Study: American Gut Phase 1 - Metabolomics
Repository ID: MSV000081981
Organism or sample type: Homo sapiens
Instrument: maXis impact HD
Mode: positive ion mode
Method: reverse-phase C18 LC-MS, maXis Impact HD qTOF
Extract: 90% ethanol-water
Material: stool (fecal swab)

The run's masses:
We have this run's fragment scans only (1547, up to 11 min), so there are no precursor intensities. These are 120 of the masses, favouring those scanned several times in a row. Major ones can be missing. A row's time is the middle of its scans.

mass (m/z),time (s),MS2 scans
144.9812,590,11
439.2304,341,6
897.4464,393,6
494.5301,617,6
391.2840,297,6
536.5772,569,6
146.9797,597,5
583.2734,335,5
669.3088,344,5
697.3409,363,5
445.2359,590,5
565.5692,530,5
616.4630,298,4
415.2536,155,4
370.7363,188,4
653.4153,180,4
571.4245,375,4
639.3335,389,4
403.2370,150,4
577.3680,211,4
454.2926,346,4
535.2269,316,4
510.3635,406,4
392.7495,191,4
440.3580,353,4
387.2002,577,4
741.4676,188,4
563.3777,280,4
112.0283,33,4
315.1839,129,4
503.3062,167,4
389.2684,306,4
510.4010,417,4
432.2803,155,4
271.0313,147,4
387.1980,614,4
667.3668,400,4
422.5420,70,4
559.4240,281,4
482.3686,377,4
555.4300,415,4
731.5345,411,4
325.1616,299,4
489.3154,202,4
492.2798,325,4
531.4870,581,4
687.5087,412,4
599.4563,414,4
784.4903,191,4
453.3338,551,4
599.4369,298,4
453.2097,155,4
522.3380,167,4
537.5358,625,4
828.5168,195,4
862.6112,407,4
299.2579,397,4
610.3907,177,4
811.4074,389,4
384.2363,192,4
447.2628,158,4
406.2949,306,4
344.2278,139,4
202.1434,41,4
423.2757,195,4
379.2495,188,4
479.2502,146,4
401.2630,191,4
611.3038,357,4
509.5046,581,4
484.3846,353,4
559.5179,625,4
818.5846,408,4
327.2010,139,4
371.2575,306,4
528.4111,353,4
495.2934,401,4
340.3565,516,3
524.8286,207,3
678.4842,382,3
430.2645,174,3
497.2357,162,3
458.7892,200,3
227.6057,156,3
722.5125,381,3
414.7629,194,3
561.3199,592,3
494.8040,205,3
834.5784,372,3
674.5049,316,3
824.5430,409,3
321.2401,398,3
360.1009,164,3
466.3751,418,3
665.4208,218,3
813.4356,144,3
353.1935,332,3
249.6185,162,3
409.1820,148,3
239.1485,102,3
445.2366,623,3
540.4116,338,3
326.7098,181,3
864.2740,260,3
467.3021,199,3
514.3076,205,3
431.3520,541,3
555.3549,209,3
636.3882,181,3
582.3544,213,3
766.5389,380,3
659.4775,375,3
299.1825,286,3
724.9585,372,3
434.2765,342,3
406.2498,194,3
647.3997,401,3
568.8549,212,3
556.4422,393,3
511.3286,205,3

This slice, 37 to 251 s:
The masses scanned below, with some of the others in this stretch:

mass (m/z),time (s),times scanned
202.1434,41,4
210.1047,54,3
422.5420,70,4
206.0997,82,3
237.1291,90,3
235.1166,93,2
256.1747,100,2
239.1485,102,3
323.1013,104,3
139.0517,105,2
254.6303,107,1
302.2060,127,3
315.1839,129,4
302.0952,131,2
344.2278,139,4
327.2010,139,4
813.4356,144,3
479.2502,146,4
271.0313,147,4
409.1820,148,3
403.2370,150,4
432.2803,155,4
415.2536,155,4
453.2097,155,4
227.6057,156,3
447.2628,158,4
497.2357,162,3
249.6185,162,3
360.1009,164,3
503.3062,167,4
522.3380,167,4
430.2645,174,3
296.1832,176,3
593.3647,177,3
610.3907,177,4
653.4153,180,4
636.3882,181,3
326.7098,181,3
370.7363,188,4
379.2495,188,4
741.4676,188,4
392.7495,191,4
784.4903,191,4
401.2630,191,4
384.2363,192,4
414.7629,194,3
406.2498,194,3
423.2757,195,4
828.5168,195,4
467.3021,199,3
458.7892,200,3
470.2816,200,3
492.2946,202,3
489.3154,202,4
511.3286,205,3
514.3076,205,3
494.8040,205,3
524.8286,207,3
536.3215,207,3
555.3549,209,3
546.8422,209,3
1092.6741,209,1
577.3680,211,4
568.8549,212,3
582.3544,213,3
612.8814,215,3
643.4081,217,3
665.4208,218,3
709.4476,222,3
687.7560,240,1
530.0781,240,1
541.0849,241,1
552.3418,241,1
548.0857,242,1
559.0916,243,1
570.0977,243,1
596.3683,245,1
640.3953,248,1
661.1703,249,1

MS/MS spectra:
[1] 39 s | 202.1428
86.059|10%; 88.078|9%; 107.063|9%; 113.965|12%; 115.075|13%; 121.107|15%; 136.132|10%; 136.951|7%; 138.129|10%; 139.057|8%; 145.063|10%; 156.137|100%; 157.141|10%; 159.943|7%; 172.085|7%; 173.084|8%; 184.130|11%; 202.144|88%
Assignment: The ion is C10H20NO3+. This scan alone may not settle the call.

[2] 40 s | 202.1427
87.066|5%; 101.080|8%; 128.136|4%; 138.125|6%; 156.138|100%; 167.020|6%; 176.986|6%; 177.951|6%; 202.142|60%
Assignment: Ion C10H20NO3+, likely [M+H]+ of C10H19NO3; structure open. Likely class: Carboxylic acids and derivatives. This scan alone may not settle the call.
Structure candidates for C10H19NO3 [M+H]+, most likely first:
  4-hydroxy-1-pentylpyrrolidine-2-carboxylic acid, CCCCCN1CC(O)CC1C(=O)O: 0.13
  not listed: 0.87
Peak assignments:
  m/z 156.138 C9H18NO+ (CH2O2 lost)
  m/z 202.142 C10H20NO3+ precursor

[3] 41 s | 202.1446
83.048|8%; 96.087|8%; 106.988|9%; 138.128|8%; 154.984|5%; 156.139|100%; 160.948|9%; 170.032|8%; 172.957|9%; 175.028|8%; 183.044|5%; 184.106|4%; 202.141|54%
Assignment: Formula candidates: C10H20NO3+, score 0.75. Top candidate: [M+H]+ of C10H19NO3. Assuming C10H20NO3+: fragment formulas: 156.139 C9H18NO+, 138.128 C9H16N+. Precursor loses CH2O2 to 156.139.

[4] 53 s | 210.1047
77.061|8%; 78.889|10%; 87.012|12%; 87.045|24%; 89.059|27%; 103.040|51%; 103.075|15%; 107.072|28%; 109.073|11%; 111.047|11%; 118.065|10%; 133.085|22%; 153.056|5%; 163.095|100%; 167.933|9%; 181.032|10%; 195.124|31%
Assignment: Small ions: 118.065 C8H8N+.

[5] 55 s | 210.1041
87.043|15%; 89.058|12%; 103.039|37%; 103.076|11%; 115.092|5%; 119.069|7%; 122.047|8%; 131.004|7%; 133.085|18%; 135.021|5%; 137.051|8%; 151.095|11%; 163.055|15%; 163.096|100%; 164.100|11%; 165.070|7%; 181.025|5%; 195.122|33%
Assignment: Small ions: 163.055 C13H7+.

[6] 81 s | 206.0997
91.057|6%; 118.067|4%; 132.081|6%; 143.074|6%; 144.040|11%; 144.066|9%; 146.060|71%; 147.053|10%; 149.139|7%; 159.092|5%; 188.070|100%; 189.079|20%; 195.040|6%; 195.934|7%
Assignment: Small ions: 132.081 C9H10N+.

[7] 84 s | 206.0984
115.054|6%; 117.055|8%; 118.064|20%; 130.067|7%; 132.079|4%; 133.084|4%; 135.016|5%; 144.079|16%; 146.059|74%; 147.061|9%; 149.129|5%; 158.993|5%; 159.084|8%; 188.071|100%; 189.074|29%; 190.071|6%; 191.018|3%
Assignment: Small ions: 118.064 C8H8N+, 115.054 C9H7+.

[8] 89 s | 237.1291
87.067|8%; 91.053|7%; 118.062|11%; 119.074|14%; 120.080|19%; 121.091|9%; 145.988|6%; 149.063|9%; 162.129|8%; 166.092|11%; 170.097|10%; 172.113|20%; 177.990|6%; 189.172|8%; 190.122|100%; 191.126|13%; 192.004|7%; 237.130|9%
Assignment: Unknown.

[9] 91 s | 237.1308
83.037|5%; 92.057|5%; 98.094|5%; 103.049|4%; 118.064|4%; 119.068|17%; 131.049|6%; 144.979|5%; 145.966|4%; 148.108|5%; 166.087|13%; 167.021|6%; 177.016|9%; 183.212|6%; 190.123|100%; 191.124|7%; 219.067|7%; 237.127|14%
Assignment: Small ions: 148.108 C5H14N3O2+.

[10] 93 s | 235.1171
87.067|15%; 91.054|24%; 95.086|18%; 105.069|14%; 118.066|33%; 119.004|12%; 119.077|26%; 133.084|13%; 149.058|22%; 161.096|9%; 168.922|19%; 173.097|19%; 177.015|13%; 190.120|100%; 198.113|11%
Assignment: Small ions: 95.086 C7H11+.

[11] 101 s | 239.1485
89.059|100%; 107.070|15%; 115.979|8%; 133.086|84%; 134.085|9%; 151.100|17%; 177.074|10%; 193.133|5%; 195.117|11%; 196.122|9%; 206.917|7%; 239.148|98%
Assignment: [M+H]+ of C10H22O6, probably pentaethylene glycol, OCCOCCOCCOCCOCCO. Likely class: Organooxygen compounds. This scan alone may not settle the call.
Structure candidates for C10H22O6 [M+H]+, most likely first:
  pentaethylene glycol, OCCOCCOCCOCCOCCO: 0.86
  not listed: 0.14
Peak assignments:
  m/z 89.059 C4H9O2+
  m/z 107.070 C4H11O3+
  m/z 239.148 C10H23O6+ precursor

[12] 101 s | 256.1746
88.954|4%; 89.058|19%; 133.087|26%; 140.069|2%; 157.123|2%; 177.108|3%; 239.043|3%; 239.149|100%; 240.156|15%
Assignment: Appears at about the same time as scan 11, and the two masses fit one molecule, C10H22O6, as [M+H]+ there and [M+NH4]+ here. [M+NH4]+ of C10H22O6, probably pentaethylene glycol, OCCOCCOCCOCCOCCO. This scan alone may not settle the call.
Structure candidates for C10H22O6 [M+NH4]+, most likely first:
  pentaethylene glycol, OCCOCCOCCOCCOCCO: 0.81
  not listed: 0.19
Peak assignments:
  m/z 239.149 C10H23O6+ (NH3 lost)

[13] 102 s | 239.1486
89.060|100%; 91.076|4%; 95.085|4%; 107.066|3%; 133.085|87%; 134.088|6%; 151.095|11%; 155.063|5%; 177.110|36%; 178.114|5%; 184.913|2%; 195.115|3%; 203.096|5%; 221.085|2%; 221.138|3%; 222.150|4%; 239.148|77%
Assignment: [M+H]+ of C10H22O6, probably pentaethylene glycol, OCCOCCOCCOCCOCCO. Likely class: Organooxygen compounds.
Structure candidates for C10H22O6 [M+H]+, most likely first:
  pentaethylene glycol, OCCOCCOCCOCCOCCO: 0.74
  not listed: 0.26
Peak assignments:
  m/z 89.060 C4H9O2+
  m/z 151.095 C6H15O4+ (C4H8O2 lost)
  m/z 239.148 C10H23O6+ precursor

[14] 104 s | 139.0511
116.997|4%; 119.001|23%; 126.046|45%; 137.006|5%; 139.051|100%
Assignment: Best ion formula, uncertain: C6H7N2O2+. This scan alone may not settle the call.

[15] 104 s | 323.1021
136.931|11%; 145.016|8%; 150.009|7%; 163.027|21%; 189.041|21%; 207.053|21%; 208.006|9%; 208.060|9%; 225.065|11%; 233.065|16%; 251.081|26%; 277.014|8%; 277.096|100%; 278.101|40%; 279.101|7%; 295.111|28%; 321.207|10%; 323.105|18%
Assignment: Best ion formula, uncertain: C18H15N2O4+. This scan alone may not settle the call.
Peak assignments:
  m/z 163.027 C8H5NO3+•
  m/z 189.041 C10H7NO3+•
  m/z 207.053 C10H9NO4+•
  m/z 225.065 C13H9N2O2+ (C5H6O2 lost)
  m/z 251.081 C15H11N2O2+ (C3H4O2 lost)
  m/z 277.096 C17H13N2O2+ (CH2O2 lost)
  m/z 323.105 C18H15N2O4+ precursor

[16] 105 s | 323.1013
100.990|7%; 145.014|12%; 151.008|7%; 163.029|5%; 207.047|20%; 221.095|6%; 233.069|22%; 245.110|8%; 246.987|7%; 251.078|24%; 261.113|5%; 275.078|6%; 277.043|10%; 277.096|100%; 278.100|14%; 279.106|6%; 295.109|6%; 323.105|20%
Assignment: Best ion formula, uncertain: C18H15N2O4+. This scan alone may not settle the call.
Peak assignments:
  m/z 221.095 C16H13O+
  m/z 233.069 C15H9N2O+ (C3H6O3 lost)
  m/z 277.096 C17H13N2O2+ (CH2O2 lost)
  m/z 323.105 C18H15N2O4+ precursor

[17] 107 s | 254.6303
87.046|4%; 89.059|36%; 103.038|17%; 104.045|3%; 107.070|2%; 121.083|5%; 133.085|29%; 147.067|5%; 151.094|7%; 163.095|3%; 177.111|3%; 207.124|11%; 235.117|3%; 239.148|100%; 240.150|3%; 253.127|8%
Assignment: Unknown.

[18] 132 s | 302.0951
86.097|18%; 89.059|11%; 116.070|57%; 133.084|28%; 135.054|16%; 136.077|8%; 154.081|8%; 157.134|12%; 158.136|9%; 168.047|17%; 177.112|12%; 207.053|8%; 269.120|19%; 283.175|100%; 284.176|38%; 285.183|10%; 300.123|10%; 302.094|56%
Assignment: The ion is C15H16N3O2S+. This scan alone may not settle the call.

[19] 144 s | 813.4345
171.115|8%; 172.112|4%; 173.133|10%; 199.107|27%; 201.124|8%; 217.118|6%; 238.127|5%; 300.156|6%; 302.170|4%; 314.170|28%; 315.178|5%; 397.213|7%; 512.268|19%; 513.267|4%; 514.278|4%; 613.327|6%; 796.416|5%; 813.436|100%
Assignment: Small ions: 173.133 C13H17+, 172.112 C12H14N+.

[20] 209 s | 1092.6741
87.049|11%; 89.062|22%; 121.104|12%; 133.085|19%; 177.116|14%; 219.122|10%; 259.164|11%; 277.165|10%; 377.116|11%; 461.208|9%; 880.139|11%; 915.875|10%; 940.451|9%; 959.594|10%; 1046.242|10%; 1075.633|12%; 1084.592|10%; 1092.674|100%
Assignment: Best ion formula, uncertain: C48H102NO25+.

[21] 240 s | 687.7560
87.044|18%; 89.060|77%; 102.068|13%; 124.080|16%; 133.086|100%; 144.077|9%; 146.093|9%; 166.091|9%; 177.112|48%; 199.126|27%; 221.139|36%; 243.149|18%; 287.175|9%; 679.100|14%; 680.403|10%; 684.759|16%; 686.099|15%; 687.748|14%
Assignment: Small ions: 89.060 C4H9O2+, 87.044 C4H7O2+.

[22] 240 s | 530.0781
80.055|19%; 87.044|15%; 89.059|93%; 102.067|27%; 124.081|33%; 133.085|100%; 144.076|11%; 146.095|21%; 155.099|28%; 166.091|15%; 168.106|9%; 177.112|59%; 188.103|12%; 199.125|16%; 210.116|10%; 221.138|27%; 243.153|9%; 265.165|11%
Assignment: Small ions: 89.059 C4H9O2+, 87.044 C4H7O2+.

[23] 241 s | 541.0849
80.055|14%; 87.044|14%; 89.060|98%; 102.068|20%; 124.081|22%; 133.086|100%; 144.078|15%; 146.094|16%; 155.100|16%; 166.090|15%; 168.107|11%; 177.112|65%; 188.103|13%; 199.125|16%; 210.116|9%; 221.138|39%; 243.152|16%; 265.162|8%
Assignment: Small ions: 89.060 C4H9O2+, 87.044 C4H7O2+.

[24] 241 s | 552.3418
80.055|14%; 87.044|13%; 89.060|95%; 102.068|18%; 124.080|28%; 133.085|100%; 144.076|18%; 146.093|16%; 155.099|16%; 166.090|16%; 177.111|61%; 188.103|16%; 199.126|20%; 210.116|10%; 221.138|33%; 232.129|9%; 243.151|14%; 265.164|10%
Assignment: Small ions: 89.060 C4H9O2+, 87.044 C4H7O2+.

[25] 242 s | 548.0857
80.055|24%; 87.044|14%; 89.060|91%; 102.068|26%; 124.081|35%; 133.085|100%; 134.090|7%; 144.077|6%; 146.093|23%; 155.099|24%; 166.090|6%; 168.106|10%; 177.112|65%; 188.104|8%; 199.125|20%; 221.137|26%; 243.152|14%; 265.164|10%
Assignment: Small ions: 89.060 C4H9O2+, 87.044 C4H7O2+.

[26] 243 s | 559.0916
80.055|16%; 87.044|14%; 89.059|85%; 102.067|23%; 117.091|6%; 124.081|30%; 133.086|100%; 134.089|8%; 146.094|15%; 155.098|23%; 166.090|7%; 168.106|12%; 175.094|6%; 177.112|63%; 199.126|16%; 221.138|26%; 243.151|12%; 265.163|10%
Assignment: Small ions: 117.091 C6H13O2+, 89.059 C4H9O2+, 87.044 C4H7O2+.

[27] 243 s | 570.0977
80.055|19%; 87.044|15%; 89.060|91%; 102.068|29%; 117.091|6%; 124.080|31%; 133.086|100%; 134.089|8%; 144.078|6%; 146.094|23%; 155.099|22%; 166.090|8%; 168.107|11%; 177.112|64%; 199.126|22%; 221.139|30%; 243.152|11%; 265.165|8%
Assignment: Small ions: 89.060 C4H9O2+, 87.044 C4H7O2+.

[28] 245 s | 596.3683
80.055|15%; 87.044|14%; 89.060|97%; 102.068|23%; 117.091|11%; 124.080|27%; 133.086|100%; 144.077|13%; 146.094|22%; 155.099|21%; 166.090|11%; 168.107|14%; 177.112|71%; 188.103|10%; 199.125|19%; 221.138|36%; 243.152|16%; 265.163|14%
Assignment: Small ions: 117.091 C6H13O2+, 89.060 C4H9O2+, 87.044 C4H7O2+.

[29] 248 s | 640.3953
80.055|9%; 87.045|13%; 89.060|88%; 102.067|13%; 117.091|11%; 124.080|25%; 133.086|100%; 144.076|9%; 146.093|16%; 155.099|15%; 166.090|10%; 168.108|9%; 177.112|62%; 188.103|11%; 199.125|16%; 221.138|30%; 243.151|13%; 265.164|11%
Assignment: Small ions: 117.091 C6H13O2+, 89.060 C4H9O2+, 87.045 C4H7O2+.

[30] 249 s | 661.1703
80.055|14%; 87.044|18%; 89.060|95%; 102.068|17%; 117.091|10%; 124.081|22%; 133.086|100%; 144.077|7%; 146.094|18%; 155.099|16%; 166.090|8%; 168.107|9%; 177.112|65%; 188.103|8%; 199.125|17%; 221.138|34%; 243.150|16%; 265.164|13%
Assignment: Small ions: 89.060 C4H9O2+, 87.044 C4H7O2+.

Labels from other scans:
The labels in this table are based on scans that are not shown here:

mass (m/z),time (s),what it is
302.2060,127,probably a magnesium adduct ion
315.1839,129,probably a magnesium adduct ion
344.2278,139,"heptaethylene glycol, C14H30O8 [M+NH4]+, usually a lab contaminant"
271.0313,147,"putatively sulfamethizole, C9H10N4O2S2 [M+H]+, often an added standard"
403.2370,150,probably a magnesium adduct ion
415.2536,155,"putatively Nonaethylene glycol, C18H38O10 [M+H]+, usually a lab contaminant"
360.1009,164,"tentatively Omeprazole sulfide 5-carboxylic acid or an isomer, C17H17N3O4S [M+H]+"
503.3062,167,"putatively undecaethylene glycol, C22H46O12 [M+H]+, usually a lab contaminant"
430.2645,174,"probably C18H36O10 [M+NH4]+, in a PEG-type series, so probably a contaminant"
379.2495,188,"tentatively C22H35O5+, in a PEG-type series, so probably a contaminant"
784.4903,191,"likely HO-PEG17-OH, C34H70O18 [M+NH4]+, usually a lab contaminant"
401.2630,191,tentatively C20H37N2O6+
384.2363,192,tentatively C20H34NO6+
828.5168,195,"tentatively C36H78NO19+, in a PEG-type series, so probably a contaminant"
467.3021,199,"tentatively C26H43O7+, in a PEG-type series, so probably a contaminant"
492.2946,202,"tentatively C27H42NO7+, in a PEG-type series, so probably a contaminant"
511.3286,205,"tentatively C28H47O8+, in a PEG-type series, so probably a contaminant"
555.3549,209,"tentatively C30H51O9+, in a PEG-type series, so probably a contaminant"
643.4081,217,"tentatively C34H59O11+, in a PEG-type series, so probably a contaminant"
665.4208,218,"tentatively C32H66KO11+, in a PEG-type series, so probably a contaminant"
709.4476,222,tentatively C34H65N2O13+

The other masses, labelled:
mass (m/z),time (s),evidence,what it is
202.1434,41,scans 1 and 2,probably C10H19NO3 [M+H]+
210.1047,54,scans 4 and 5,unknown
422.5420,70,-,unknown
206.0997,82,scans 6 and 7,unknown
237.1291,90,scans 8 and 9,unknown
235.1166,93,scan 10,unknown
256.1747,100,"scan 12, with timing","probably [M+NH4]+ of the molecule that gives 239.1485 (likely pentaethylene glycol), usually a lab contaminant"
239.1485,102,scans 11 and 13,"likely pentaethylene glycol, C10H22O6 [M+H]+, usually a lab contaminant"
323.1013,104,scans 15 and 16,tentatively C18H15N2O4+
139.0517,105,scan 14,tentatively C6H7N2O2+
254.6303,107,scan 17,unknown
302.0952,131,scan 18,probably C15H16N3O2S+
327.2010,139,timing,"probably [M+H]+ of the molecule that gives 344.2278 (heptaethylene glycol), usually a lab contaminant"
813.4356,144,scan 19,unknown
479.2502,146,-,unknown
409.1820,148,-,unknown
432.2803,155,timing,"probably [M+NH4]+ of the molecule that gives 415.2536 (putatively Nonaethylene glycol), usually a lab contaminant"
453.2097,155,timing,"probably [M+K]+ of the molecule that gives 415.2536 (putatively Nonaethylene glycol), usually a lab contaminant"
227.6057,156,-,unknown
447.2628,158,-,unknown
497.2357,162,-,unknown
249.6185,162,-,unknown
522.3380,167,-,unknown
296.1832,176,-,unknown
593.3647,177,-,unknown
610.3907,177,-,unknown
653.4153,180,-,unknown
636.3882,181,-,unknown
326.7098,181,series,"probably a PEG-type polymer or detergent, one of a series with steps of C2H4O"
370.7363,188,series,"probably a PEG-type polymer or detergent, one of a series with steps of C2H4O"
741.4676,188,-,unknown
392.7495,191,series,"probably a PEG-type polymer or detergent, one of a series with steps of C2H4O"
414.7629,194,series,"probably a PEG-type polymer or detergent, one of a series with steps of C2H4O"
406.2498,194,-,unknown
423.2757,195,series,"probably a PEG-type polymer or detergent, one of a series with steps of C2H4O"
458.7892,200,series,"probably a PEG-type polymer or detergent, one of a series with steps of C2H4O"
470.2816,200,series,"probably a PEG-type polymer or detergent, one of a series with steps of C2H4O"
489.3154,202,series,"probably a PEG-type polymer or detergent, one of a series with steps of C2H4O"
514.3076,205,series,"probably a PEG-type polymer or detergent, one of a series with steps of C2H4O"
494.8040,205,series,"probably a PEG-type polymer or detergent, one of a series with steps of C2H4O"
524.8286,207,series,"probably a PEG-type polymer or detergent, one of a series with steps of C2H4O"
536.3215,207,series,"probably a PEG-type polymer or detergent, one of a series with steps of C2H4O"
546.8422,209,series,"probably a PEG-type polymer or detergent, one of a series with steps of C2H4O"
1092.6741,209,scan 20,tentatively C48H102NO25+
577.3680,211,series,"probably a PEG-type polymer or detergent, one of a series with steps of C2H4O"
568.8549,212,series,"probably a PEG-type polymer or detergent, one of a series with steps of C2H4O"
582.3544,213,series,"probably a PEG-type polymer or detergent, one of a series with steps of C2H4O"
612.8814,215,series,"probably a PEG-type polymer or detergent, one of a series with steps of C2H4O"
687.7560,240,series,"probably a PEG-type polymer or detergent, one of a series with steps of C2H4O"
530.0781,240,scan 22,unknown
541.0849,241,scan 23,unknown
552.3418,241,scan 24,unknown
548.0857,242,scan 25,unknown
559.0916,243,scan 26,unknown
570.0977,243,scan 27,unknown
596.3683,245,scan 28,unknown
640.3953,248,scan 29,unknown
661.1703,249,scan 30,unknown

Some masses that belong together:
- At 102 s, 2 masses probably come from one molecule, likely pentaethylene glycol (C10H22O6), usually a lab contaminant: 239.1485 [M+H]+ and 256.1747 [M+NH4]+.
- At 139 s, 2 masses probably come from one molecule, heptaethylene glycol (C14H30O8), usually a lab contaminant: 344.2278 [M+NH4]+ and 327.2010 [M+H]+.
- At 155 s, 3 masses probably come from one molecule, putatively Nonaethylene glycol (C18H38O10), usually a lab contaminant: 415.2536 [M+H]+, 432.2803 [M+NH4]+ and 453.2097 [M+K]+.